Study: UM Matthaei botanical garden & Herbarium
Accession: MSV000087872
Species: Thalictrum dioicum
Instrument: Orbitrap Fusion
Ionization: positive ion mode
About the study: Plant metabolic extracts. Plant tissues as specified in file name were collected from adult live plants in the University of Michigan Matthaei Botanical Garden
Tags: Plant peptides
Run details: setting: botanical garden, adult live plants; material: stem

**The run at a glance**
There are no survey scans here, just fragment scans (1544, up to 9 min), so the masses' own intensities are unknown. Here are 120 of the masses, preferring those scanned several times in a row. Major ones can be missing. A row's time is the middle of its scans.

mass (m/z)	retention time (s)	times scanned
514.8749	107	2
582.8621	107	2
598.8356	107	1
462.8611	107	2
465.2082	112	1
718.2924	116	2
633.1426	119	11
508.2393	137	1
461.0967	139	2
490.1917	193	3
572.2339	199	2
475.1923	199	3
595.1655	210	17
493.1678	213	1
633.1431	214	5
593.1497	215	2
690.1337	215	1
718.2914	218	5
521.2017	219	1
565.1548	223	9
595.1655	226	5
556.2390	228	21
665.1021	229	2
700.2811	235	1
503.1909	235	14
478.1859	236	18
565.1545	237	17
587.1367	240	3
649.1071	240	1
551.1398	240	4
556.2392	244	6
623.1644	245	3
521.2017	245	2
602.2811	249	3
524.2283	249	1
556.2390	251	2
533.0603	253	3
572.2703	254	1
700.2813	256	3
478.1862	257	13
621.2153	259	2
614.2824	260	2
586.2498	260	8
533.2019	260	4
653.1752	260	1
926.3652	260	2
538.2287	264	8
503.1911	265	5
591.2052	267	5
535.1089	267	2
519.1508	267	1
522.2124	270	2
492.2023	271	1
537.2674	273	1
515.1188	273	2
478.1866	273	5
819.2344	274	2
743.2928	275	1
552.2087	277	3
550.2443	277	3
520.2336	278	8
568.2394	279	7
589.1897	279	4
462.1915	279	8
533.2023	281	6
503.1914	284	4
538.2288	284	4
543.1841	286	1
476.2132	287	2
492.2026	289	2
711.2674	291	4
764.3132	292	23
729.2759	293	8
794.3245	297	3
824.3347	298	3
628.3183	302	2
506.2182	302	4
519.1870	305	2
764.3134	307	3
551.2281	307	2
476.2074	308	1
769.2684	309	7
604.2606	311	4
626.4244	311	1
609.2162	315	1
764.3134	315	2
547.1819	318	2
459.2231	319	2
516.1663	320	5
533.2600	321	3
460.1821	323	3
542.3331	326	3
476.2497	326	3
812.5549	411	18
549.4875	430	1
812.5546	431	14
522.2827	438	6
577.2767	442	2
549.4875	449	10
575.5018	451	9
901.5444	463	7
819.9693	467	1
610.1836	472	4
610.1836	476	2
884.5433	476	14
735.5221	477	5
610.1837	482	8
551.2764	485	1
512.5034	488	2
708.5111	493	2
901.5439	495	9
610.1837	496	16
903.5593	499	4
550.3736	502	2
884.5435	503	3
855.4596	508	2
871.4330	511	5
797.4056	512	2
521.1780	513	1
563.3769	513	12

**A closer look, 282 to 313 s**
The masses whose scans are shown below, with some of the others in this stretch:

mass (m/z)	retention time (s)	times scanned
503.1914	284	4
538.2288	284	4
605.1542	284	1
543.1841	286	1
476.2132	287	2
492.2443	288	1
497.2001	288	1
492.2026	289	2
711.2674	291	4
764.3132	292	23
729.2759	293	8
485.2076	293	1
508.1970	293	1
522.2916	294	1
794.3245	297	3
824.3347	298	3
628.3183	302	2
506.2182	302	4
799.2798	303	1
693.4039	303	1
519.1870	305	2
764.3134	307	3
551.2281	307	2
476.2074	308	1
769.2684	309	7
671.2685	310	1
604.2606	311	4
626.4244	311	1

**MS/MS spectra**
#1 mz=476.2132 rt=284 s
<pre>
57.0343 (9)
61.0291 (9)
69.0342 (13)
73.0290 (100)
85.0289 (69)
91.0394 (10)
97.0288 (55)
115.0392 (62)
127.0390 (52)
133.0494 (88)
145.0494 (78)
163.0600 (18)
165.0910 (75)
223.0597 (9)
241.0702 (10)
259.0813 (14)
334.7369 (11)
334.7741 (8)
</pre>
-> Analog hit: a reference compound | CC(C)=CCc1cc(OC2OC(COC3OCC(O)(CO)C3O)C(O)C(O)C2O)ccc1O | [M+NH4]+ | delta -14.0157 | -CH2. 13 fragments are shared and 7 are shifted. Ion C21H34NO11+, neutral C21H30O11. The link is tentative.
Peak formulas, by exact mass:
- m/z 259.0813 C11H15O7+
- m/z 241.0702 C11H13O6+
- m/z 223.0597 C11H11O5+
- m/z 165.0910 C10H13O2+
- m/z 163.0600 C6H11O5+
- m/z 145.0494 C6H9O4+
- m/z 133.0494 C5H9O4+
- m/z 127.0390 C6H7O3+
- m/z 115.0392 C5H7O3+
- m/z 97.0288 C5H5O2+
- m/z 85.0289 C4H5O2+
- m/z 73.0290 C3H5O2+
- m/z 69.0342 C4H5O+
- m/z 61.0291 C2H5O2+
- m/z 57.0343 C3H5O+

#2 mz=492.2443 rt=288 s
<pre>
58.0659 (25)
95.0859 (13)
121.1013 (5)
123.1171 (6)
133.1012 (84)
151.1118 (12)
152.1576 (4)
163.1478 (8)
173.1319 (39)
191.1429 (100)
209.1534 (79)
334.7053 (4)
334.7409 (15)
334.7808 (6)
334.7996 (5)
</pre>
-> Composition C22H38NO11+; not identified further.
Peak formulas, by exact mass:
- m/z 209.1534 C13H21O2+
- m/z 191.1429 C13H19O+
- m/z 173.1319 C13H17+
- m/z 163.1478 C12H19+
- m/z 151.1118 C10H15O+
- m/z 133.1012 C10H13+
- m/z 123.1171 C9H15+
- m/z 121.1013 C9H13+
- m/z 95.0859 C7H11+

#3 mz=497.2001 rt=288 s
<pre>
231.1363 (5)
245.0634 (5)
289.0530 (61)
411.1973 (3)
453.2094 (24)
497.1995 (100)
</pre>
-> C22H34NaO11+; most likely C22H34O11 as [M+Na]+. No structure assigned.
Peak formulas, by exact mass:
- m/z 497.1995 precursor
- m/z 453.2094 C21H34NaO9+ (CO2 lost)
- m/z 289.0530 C9H14NaO9+
- m/z 245.0634 C8H14NaO7+
- m/z 231.1363 C13H20NaO2+

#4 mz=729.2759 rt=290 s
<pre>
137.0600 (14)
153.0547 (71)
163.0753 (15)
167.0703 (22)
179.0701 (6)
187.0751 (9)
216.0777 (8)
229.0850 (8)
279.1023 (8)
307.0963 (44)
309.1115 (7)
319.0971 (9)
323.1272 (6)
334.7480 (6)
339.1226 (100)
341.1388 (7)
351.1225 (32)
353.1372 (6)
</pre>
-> Composition C37H45O15+; not identified further.
Peak formulas, by exact mass:
- m/z 351.1225 C21H19O5+
- m/z 341.1388 C20H21O5+
- m/z 339.1226 C20H19O5+
- m/z 323.1272 C20H19O4+
- m/z 319.0971 C20H15O4+
- m/z 309.1115 C19H17O4+
- m/z 307.0963 C19H15O4+
- m/z 279.1023 C18H15O3+
- m/z 187.0751 C12H11O2+
- m/z 179.0701 C10H11O3+
- m/z 167.0703 C9H11O3+
- m/z 163.0753 C10H11O2+
- m/z 153.0547 C8H9O3+
- m/z 137.0600 C8H9O2+

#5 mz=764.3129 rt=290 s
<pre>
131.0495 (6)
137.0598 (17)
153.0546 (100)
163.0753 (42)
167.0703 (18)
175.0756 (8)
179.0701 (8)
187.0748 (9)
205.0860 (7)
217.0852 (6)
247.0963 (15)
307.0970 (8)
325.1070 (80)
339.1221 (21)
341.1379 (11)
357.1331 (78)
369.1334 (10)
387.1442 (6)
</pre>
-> C37H50NO16+; most likely C37H46O16 as [M+NH4]+. No structure assigned.
Candidates for C37H46O16 [M+NH4]+, with the chance of each:
- COc1cc(C(O)C(CO)Oc2c(OC)cc(C3Oc4c(OC)cc(C=CCO)cc4C3COC3OC(CO)C(O)C(O)C3O)cc2OC)ccc1O: 0.12
- COc1cc(C(O)C(CO)Oc2c(OC)cc(C3Oc4c(OC)cc(C=CCO)cc4C3CO)cc2OC)ccc1OC1OC(CO)C(O)C(O)C1O (in silico): 0.03
- none of these: 0.85
Peak formulas, by exact mass:
- m/z 387.1442 C21H23O7+
- m/z 369.1334 C21H21O6+
- m/z 357.1331 C20H21O6+
- m/z 341.1379 C20H21O5+
- m/z 339.1221 C20H19O5+
- m/z 325.1070 C19H17O5+
- m/z 307.0970 C19H15O4+
- m/z 247.0963 C14H15O4+
- m/z 217.0852 C13H13O3+
- m/z 205.0860 C12H13O3+
- m/z 187.0748 C12H11O2+
- m/z 179.0701 C10H11O3+
- m/z 175.0756 C11H11O2+
- m/z 167.0703 C9H11O3+
- m/z 163.0753 C10H11O2+
- m/z 153.0546 C8H9O3+
- m/z 137.0598 C8H9O2+
- m/z 131.0495 C9H7O+

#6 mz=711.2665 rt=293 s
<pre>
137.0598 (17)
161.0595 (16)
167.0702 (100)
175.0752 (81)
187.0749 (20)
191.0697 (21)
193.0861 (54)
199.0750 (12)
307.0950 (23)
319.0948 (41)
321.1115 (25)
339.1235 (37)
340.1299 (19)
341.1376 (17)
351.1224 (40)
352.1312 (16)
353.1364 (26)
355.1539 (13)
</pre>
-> Tentative composition C37H43O14+.
Peak formulas, by exact mass:
- m/z 355.1539 C21H23O5+
- m/z 352.1312 C21H20O5+•
- m/z 351.1224 C21H19O5+
- m/z 341.1376 C20H21O5+
- m/z 340.1299 C20H20O5+•
- m/z 339.1235 C20H19O5+
- m/z 321.1115 C20H17O4+
- m/z 199.0750 C13H11O2+
- m/z 193.0861 C11H13O3+
- m/z 191.0697 C11H11O3+
- m/z 187.0749 C12H11O2+
- m/z 175.0752 C11H11O2+
- m/z 167.0702 C9H11O3+
- m/z 161.0595 C10H9O2+
- m/z 137.0598 C8H9O2+

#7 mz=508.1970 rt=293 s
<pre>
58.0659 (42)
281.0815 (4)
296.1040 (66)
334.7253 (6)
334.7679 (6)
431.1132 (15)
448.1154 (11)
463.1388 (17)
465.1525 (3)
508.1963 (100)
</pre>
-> Tentative composition C28H30NO8+.
Peak formulas, by exact mass:
- m/z 508.1963 precursor
- m/z 463.1388 C26H23O8+ (C2H7N lost)
- m/z 448.1154 C25H20O8+•
- m/z 431.1132 C25H19O7+
- m/z 296.1040 C18H16O4+•
- m/z 281.0815 C17H13O4+
- m/z 58.0659 C3H8N+

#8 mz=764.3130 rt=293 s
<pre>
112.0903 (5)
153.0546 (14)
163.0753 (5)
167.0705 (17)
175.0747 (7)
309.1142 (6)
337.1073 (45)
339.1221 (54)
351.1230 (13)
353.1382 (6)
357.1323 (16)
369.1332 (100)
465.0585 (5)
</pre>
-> C37H50NO16+; most likely C37H46O16 as [M+NH4]+. No structure assigned.
Peak formulas, by exact mass:
- m/z 369.1332 C21H21O6+
- m/z 353.1382 C21H21O5+
- m/z 351.1230 C21H19O5+
- m/z 339.1221 C20H19O5+
- m/z 337.1073 C20H17O5+
- m/z 175.0747 C11H11O2+
- m/z 167.0705 C9H11O3+
- m/z 163.0753 C10H11O2+
- m/z 153.0546 C8H9O3+

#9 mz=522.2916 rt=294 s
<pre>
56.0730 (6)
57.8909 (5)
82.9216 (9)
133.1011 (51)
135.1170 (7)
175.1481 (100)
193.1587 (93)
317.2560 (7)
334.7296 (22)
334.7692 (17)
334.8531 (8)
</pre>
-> C24H44NO11+; most likely C24H40O11 as [M+NH4]+. No structure assigned.
Peak formulas, by exact mass:
- m/z 193.1587 C13H21O+
- m/z 175.1481 C13H19+
- m/z 135.1170 C10H15+
- m/z 133.1011 C10H13+

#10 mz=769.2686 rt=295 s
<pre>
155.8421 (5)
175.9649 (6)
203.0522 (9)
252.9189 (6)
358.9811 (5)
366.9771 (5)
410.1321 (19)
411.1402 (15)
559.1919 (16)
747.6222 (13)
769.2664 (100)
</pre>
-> Composition C37H46NaO16+; not identified further. A better scan would help confirm this.

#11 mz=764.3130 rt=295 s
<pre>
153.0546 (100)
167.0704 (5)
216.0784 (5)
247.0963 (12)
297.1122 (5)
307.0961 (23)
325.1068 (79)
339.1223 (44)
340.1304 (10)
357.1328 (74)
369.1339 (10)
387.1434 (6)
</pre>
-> [M+NH4]+ of C37H46O16; a weak lead is COc1cc(C(O)C(CO)Oc2c(OC)cc(C3Oc4c(OC)cc(C=CCO)cc4C3COC3OC(CO)C(O)C(O)C3O)cc2OC)ccc1O or something close to it. Class: 2-arylbenzofuran flavonoids.
Candidates for C37H46O16 [M+NH4]+, with the chance of each:
- COc1cc(C(O)C(CO)Oc2c(OC)cc(C3Oc4c(OC)cc(C=CCO)cc4C3COC3OC(CO)C(O)C(O)C3O)cc2OC)ccc1O: 0.13
- COc1cc(C(O)C(CO)Oc2c(OC)cc(C3Oc4c(OC)cc(C=CCO)cc4C3CO)cc2OC)ccc1OC1OC(CO)C(O)C(O)C1O (in silico): 0.03
- none of these: 0.84
Peak formulas, by exact mass:
- m/z 387.1434 C21H23O7+
- m/z 369.1339 C21H21O6+
- m/z 357.1328 C20H21O6+
- m/z 339.1223 C20H19O5+
- m/z 325.1068 C19H17O5+
- m/z 307.0961 C19H15O4+
- m/z 297.1122 C18H17O4+
- m/z 247.0963 C14H15O4+
- m/z 167.0704 C9H11O3+
- m/z 153.0546 C8H9O3+

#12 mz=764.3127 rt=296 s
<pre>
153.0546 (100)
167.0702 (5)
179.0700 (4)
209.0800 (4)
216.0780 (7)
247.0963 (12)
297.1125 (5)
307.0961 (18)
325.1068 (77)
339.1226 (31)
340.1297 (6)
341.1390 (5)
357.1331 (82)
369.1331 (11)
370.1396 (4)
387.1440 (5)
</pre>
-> [M+NH4]+ of C37H46O16; a weak lead is COc1cc(C(O)C(CO)Oc2c(OC)cc(C3Oc4c(OC)cc(C=CCO)cc4C3COC3OC(CO)C(O)C(O)C3O)cc2OC)ccc1O or something close to it. Class: 2-arylbenzofuran flavonoids.
Candidates for C37H46O16 [M+NH4]+, with the chance of each:
- COc1cc(C(O)C(CO)Oc2c(OC)cc(C3Oc4c(OC)cc(C=CCO)cc4C3COC3OC(CO)C(O)C(O)C3O)cc2OC)ccc1O: 0.13
- COc1cc(C(O)C(CO)Oc2c(OC)cc(C3Oc4c(OC)cc(C=CCO)cc4C3CO)cc2OC)ccc1OC1OC(CO)C(O)C(O)C1O (in silico): 0.03
- none of these: 0.84
Peak formulas, by exact mass:
- m/z 387.1440 C21H23O7+
- m/z 369.1331 C21H21O6+
- m/z 357.1331 C20H21O6+
- m/z 341.1390 C20H21O5+
- m/z 339.1226 C20H19O5+
- m/z 325.1068 C19H17O5+
- m/z 307.0961 C19H15O4+
- m/z 297.1125 C18H17O4+
- m/z 247.0963 C14H15O4+
- m/z 179.0700 C10H11O3+
- m/z 167.0702 C9H11O3+
- m/z 153.0546 C8H9O3+

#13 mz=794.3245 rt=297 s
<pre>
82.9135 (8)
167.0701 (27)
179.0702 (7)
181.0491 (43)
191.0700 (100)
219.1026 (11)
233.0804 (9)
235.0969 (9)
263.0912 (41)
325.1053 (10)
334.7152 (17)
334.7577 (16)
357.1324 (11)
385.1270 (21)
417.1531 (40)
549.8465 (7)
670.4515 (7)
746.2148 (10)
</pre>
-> C38H52NO17+; most likely C38H48O17 as [M+NH4]+. No structure assigned. Class: Lignan glycosides.
Peak formulas, by exact mass:
- m/z 357.1324 C20H21O6+
- m/z 263.0912 C14H15O5+
- m/z 235.0969 C13H15O4+
- m/z 233.0804 C13H13O4+
- m/z 219.1026 C13H15O3+
- m/z 191.0700 C11H11O3+
- m/z 181.0491 C9H9O4+
- m/z 179.0702 C10H11O3+
- m/z 167.0701 C9H11O3+

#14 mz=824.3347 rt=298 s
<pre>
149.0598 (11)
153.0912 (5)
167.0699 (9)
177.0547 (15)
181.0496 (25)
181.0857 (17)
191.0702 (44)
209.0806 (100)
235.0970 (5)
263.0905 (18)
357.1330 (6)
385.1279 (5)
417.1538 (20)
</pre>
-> C39H54NO18+; most likely C39H50O18 as [M+NH4]+. No structure assigned. Class: Lignan glycosides.
Candidates for C39H50O18 [M+NH4]+, with the chance of each:
- COc1cc(C2OCC3C(c4cc(OC)c(OC(CO)C(O)c5cc(OC)c(OC6OC(CO)C(O)C(O)C6O)c(OC)c5)c(OC)c4)OCC23)cc(OC)c1O: 0.09
- COc1cc(C(O)C(CO)Oc2c(OC)cc(C3OCC4C(c5cc(OC)c(OC6OC(CO)C(O)C(O)C6O)c(OC)c5)OCC34)cc2OC)cc(OC)c1O: 0.07
- none of these: 0.84
Peak formulas, by exact mass:
- m/z 417.1538 C22H25O8+
- m/z 385.1279 C21H21O7+
- m/z 357.1330 C20H21O6+
- m/z 235.0970 C13H15O4+
- m/z 209.0806 C11H13O4+
- m/z 191.0702 C11H11O3+
- m/z 181.0857 C10H13O3+
- m/z 181.0496 C9H9O4+
- m/z 177.0547 C10H9O3+
- m/z 167.0699 C9H11O3+
- m/z 153.0912 C9H13O2+
- m/z 149.0598 C9H9O2+

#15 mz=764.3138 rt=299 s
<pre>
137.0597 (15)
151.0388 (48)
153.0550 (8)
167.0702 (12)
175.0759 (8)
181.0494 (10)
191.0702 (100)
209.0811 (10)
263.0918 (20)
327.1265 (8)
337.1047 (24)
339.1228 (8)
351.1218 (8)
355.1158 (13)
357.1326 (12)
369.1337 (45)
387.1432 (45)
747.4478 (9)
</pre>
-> [M+NH4]+ of C37H46O16; a weak lead is COc1cc(C2OC(c3cc(OC)c(OC(CO)C(O)c4ccc(OC5OC(CO)C(O)C(O)C5O)c(OC)c4)c(OC)c3)C3COCC23)ccc1O or something close to it. Class: Lignan glycosides.
Peak formulas, by exact mass:
- m/z 387.1432 C21H23O7+
- m/z 369.1337 C21H21O6+
- m/z 357.1326 C20H21O6+
- m/z 339.1228 C20H19O5+
- m/z 263.0918 C14H15O5+
- m/z 209.0811 C11H13O4+
- m/z 191.0702 C11H11O3+
- m/z 181.0494 C9H9O4+
- m/z 175.0759 C11H11O2+
- m/z 167.0702 C9H11O3+
- m/z 153.0550 C8H9O3+
- m/z 151.0388 C8H7O3+
- m/z 137.0597 C8H9O2+

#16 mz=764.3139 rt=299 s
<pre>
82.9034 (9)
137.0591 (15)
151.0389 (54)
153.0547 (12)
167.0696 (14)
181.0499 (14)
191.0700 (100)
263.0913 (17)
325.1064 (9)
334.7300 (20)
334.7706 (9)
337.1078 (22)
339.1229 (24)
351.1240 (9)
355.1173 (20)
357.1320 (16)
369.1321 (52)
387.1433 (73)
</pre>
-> [M+NH4]+ of C37H46O16; a weak lead is COc1cc(C2OC(c3cc(OC)c(OC(CO)C(O)c4ccc(OC5OC(CO)C(O)C(O)C5O)c(OC)c4)c(OC)c3)C3COCC23)ccc1O or something close to it. Class: Lignan glycosides.
Peak formulas, by exact mass:
- m/z 387.1433 C21H23O7+
- m/z 355.1173 C20H19O6+
- m/z 351.1240 C21H19O5+
- m/z 339.1229 C20H19O5+
- m/z 337.1078 C20H17O5+
- m/z 325.1064 C19H17O5+
- m/z 263.0913 C14H15O5+
- m/z 191.0700 C11H11O3+
- m/z 181.0499 C9H9O4+
- m/z 167.0696 C9H11O3+
- m/z 153.0547 C8H9O3+
- m/z 151.0389 C8H7O3+
- m/z 137.0591 C8H9O2+

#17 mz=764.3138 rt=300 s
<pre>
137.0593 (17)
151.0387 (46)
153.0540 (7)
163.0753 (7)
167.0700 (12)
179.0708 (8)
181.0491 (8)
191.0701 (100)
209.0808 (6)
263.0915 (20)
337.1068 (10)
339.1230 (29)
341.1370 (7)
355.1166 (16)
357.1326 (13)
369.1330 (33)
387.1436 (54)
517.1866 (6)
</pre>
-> [M+NH4]+ of C37H46O16; a weak lead is COc1cc(C2OC(c3cc(OC)c(OC(CO)C(O)c4ccc(OC5OC(CO)C(O)C(O)C5O)c(OC)c4)c(OC)c3)C3COCC23)ccc1O or something close to it.
Peak formulas, by exact mass:
- m/z 387.1436 C21H23O7+
- m/z 369.1330 C21H21O6+
- m/z 357.1326 C20H21O6+
- m/z 339.1230 C20H19O5+
- m/z 337.1068 C20H17O5+
- m/z 263.0915 C14H15O5+
- m/z 209.0808 C11H13O4+
- m/z 191.0701 C11H11O3+
- m/z 181.0491 C9H9O4+
- m/z 179.0708 C10H11O3+
- m/z 167.0700 C9H11O3+
- m/z 163.0753 C10H11O2+
- m/z 153.0540 C8H9O3+
- m/z 151.0387 C8H7O3+
- m/z 137.0593 C8H9O2+

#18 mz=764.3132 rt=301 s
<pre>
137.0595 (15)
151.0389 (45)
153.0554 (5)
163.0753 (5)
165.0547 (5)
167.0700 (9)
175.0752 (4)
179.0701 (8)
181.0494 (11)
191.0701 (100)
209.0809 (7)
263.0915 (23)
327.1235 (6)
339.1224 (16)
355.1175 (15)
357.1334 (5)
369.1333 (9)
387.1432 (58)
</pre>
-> [M+NH4]+ of C37H46O16; a weak lead is COc1cc(C2OC(c3cc(OC)c(OC(CO)C(O)c4ccc(OC5OC(CO)C(O)C(O)C5O)c(OC)c4)c(OC)c3)C3COCC23)ccc1O or something close to it. Class: Lignan glycosides.
Peak formulas, by exact mass:
- m/z 387.1432 C21H23O7+
- m/z 369.1333 C21H21O6+
- m/z 357.1334 C20H21O6+
- m/z 355.1175 C20H19O6+
- m/z 339.1224 C20H19O5+
- m/z 327.1235 C19H19O5+
- m/z 263.0915 C14H15O5+
- m/z 209.0809 C11H13O4+
- m/z 191.0701 C11H11O3+
- m/z 181.0494 C9H9O4+
- m/z 179.0701 C10H11O3+
- m/z 175.0752 C11H11O2+
- m/z 167.0700 C9H11O3+
- m/z 165.0547 C9H9O3+
- m/z 163.0753 C10H11O2+
- m/z 153.0554 C8H9O3+
- m/z 151.0389 C8H7O3+
- m/z 137.0595 C8H9O2+

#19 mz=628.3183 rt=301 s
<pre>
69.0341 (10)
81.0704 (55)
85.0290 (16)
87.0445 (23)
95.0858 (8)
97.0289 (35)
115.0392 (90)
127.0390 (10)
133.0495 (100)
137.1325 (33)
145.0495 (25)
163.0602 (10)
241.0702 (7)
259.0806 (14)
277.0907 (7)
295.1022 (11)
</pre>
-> C27H50NO15+; most likely C27H46O15 as [M+NH4]+. No structure assigned.
Peak formulas, by exact mass:
- m/z 295.1022 C11H19O9+
- m/z 259.0806 C11H15O7+
- m/z 241.0702 C11H13O6+
- m/z 163.0602 C6H11O5+
- m/z 145.0495 C6H9O4+
- m/z 137.1325 C10H17+
- m/z 133.0495 C5H9O4+
- m/z 127.0390 C6H7O3+
- m/z 115.0392 C5H7O3+
- m/z 97.0289 C5H5O2+
- m/z 95.0858 C7H11+
- m/z 87.0445 C4H7O2+
- m/z 85.0290 C4H5O2+
- m/z 81.0704 C6H9+
- m/z 69.0341 C4H5O+

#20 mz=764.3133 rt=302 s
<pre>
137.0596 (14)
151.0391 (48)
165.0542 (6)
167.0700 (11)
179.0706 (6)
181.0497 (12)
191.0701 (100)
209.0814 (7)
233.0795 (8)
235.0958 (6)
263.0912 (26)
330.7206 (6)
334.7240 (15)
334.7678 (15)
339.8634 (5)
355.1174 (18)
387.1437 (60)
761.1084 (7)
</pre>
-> [M+NH4]+ of C37H46O16; a weak lead is COc1cc(C2OC(c3cc(OC)c(OC(CO)C(O)c4ccc(OC5OC(CO)C(O)C(O)C5O)c(OC)c4)c(OC)c3)C3COCC23)ccc1O or something close to it. Class: Lignan glycosides.
Peak formulas, by exact mass:
- m/z 387.1437 C21H23O7+
- m/z 355.1174 C20H19O6+
- m/z 263.0912 C14H15O5+
- m/z 235.0958 C13H15O4+
- m/z 209.0814 C11H13O4+
- m/z 191.0701 C11H11O3+
- m/z 181.0497 C9H9O4+
- m/z 179.0706 C10H11O3+
- m/z 167.0700 C9H11O3+
- m/z 165.0542 C9H9O3+
- m/z 151.0391 C8H7O3+
- m/z 137.0596 C8H9O2+

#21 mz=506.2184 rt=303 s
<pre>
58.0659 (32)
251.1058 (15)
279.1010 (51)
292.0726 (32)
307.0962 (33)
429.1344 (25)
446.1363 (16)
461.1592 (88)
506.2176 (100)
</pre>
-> Candidate ion formulas, none certain: C29H32NO7+ 0.17.

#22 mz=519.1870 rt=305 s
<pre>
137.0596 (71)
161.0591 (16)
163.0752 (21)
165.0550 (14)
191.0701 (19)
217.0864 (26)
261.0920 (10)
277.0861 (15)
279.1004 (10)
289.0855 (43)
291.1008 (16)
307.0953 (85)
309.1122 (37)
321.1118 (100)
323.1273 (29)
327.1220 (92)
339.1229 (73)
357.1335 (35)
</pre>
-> Composition C26H31O11+; not identified further.
Peak formulas, by exact mass:
- m/z 357.1335 C20H21O6+ (C6H10O5 lost)
- m/z 339.1229 C20H19O5+ (C6H12O6 lost)
- m/z 327.1220 C19H19O5+ (C7H12O6 lost)
- m/z 323.1273 C20H19O4+ (C6H12O7 lost)
- m/z 321.1118 C20H17O4+ (C6H14O7 lost)
- m/z 309.1122 C19H17O4+
- m/z 277.0861 C18H13O3+
- m/z 261.0920 C18H13O2+
- m/z 217.0864 C13H13O3+
- m/z 191.0701 C11H11O3+
- m/z 165.0550 C9H9O3+
- m/z 163.0752 C10H11O2+
- m/z 161.0591 C10H9O2+
- m/z 137.0596 C8H9O2+

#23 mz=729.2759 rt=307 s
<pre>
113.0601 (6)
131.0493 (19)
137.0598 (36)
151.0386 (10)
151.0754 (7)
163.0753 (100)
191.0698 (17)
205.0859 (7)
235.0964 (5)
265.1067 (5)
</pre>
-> Elutes with scan 11, and the two masses fit one molecule, C37H46O16, as [M+NH4]+ there and [M+H-H2O]+ here. The ion is then C37H45O15+.
Peak formulas, by exact mass:
- m/z 265.1067 C14H17O5+
- m/z 235.0964 C13H15O4+
- m/z 205.0859 C12H13O3+
- m/z 191.0698 C11H11O3+
- m/z 163.0753 C10H11O2+
- m/z 151.0754 C9H11O2+
- m/z 151.0386 C8H7O3+
- m/z 137.0598 C8H9O2+
- m/z 131.0493 C9H7O+
- m/z 113.0601 C6H9O2+

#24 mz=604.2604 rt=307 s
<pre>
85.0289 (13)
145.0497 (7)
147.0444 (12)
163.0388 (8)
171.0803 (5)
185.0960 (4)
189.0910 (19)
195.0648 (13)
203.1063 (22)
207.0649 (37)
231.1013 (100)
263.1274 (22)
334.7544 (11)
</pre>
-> C27H42NO14+; most likely C27H38O14 as [M+NH4]+. No structure assigned.
Peak formulas, by exact mass:
- m/z 263.1274 C15H19O4+
- m/z 231.1013 C14H15O3+
- m/z 207.0649 C11H11O4+
- m/z 203.1063 C13H15O2+
- m/z 195.0648 C10H11O4+
- m/z 189.0910 C12H13O2+
- m/z 185.0960 C13H13O+
- m/z 171.0803 C12H11O+
- m/z 163.0388 C9H7O3+
- m/z 147.0444 C9H7O2+
- m/z 145.0497 C6H9O4+
- m/z 85.0289 C4H5O2+

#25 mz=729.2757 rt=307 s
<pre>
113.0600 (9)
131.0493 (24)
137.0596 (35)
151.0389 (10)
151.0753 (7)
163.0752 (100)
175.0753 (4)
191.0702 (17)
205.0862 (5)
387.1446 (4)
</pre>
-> This mass peaks at the same time as that of scan 11, and together they fit one molecule, C37H46O16, as [M+NH4]+ there and [M+H-H2O]+ here. So this ion is probably C37H45O15+.
Peak formulas, by exact mass:
- m/z 387.1446 C21H23O7+
- m/z 205.0862 C12H13O3+
- m/z 191.0702 C11H11O3+
- m/z 175.0753 C11H11O2+
- m/z 163.0752 C10H11O2+
- m/z 151.0753 C9H11O2+
- m/z 151.0389 C8H7O3+
- m/z 137.0596 C8H9O2+
- m/z 131.0493 C9H7O+
- m/z 113.0600 C6H9O2+

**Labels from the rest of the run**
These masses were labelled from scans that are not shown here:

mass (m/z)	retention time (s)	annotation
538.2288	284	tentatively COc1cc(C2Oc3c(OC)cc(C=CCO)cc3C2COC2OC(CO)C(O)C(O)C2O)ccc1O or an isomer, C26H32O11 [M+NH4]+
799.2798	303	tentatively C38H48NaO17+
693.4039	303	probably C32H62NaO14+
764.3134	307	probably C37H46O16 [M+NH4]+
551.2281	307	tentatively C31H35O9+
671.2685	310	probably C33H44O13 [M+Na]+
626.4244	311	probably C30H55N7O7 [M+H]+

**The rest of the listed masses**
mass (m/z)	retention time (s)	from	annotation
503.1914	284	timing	probably [M+H-H2O]+ of the molecule that gives 538.2288 (C26H32O11)
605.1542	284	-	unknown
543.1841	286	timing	probably [M+Na]+ of the molecule that gives 538.2288 (C26H32O11)
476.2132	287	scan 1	probably C21H30O11 [M+NH4]+
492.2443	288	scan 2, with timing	probably [M+NH4]+ of the molecule that gives 497.2001 (C22H34O11)
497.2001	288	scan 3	probably C22H34O11 [M+Na]+
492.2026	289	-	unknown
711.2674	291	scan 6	tentatively C37H43O14+
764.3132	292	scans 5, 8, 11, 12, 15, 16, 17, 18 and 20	tentatively COc1cc(C(O)C(CO)Oc2c(OC)cc(C3Oc4c(OC)cc(C=CCO)cc4C3COC3OC(CO)C(O)C(O)C3O)cc2OC)ccc1O or an isomer, C37H46O16 [M+NH4]+
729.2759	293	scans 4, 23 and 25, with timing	probably [M+H-H2O]+ of the molecule that gives 764.3132 (C37H46O16)
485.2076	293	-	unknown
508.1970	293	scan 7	tentatively C28H30NO8+
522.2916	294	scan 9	probably C24H40O11 [M+NH4]+
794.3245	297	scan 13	probably C38H48O17 [M+NH4]+
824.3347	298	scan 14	probably C39H50O18 [M+NH4]+
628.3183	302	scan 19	probably C27H46O15 [M+NH4]+
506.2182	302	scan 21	unknown
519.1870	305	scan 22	C26H31O11+
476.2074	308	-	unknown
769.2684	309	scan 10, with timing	probably [M+Na]+ of the molecule that gives 764.3134 (C37H46O16)
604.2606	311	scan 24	probably C27H38O14 [M+NH4]+

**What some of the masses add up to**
- At 284 s, 3 masses probably come from one molecule, tentatively COc1cc(C2Oc3c(OC)cc(C=CCO)cc3C2COC2OC(CO)C(O)C(O)C2O)ccc1O or an isomer (C26H32O11): 538.2288 [M+NH4]+, 543.1841 [M+Na]+ and 503.1914 [M+H-H2O]+.
- At 288 s, 2 masses probably come from one molecule, C22H34O11: 497.2001 [M+Na]+ and 492.2443 [M+NH4]+.
- At 292 s, 2 masses probably come from one molecule, tentatively COc1cc(C(O)C(CO)Oc2c(OC)cc(C3Oc4c(OC)cc(C=CCO)cc4C3COC3OC(CO)C(O)C(O)C3O)cc2OC)ccc1O or an isomer (C37H46O16): 764.3132 [M+NH4]+ and 729.2759 [M+H-H2O]+.
- At 307 s, 2 masses probably come from one molecule, C37H46O16: 764.3134 [M+NH4]+ and 769.2684 [M+Na]+.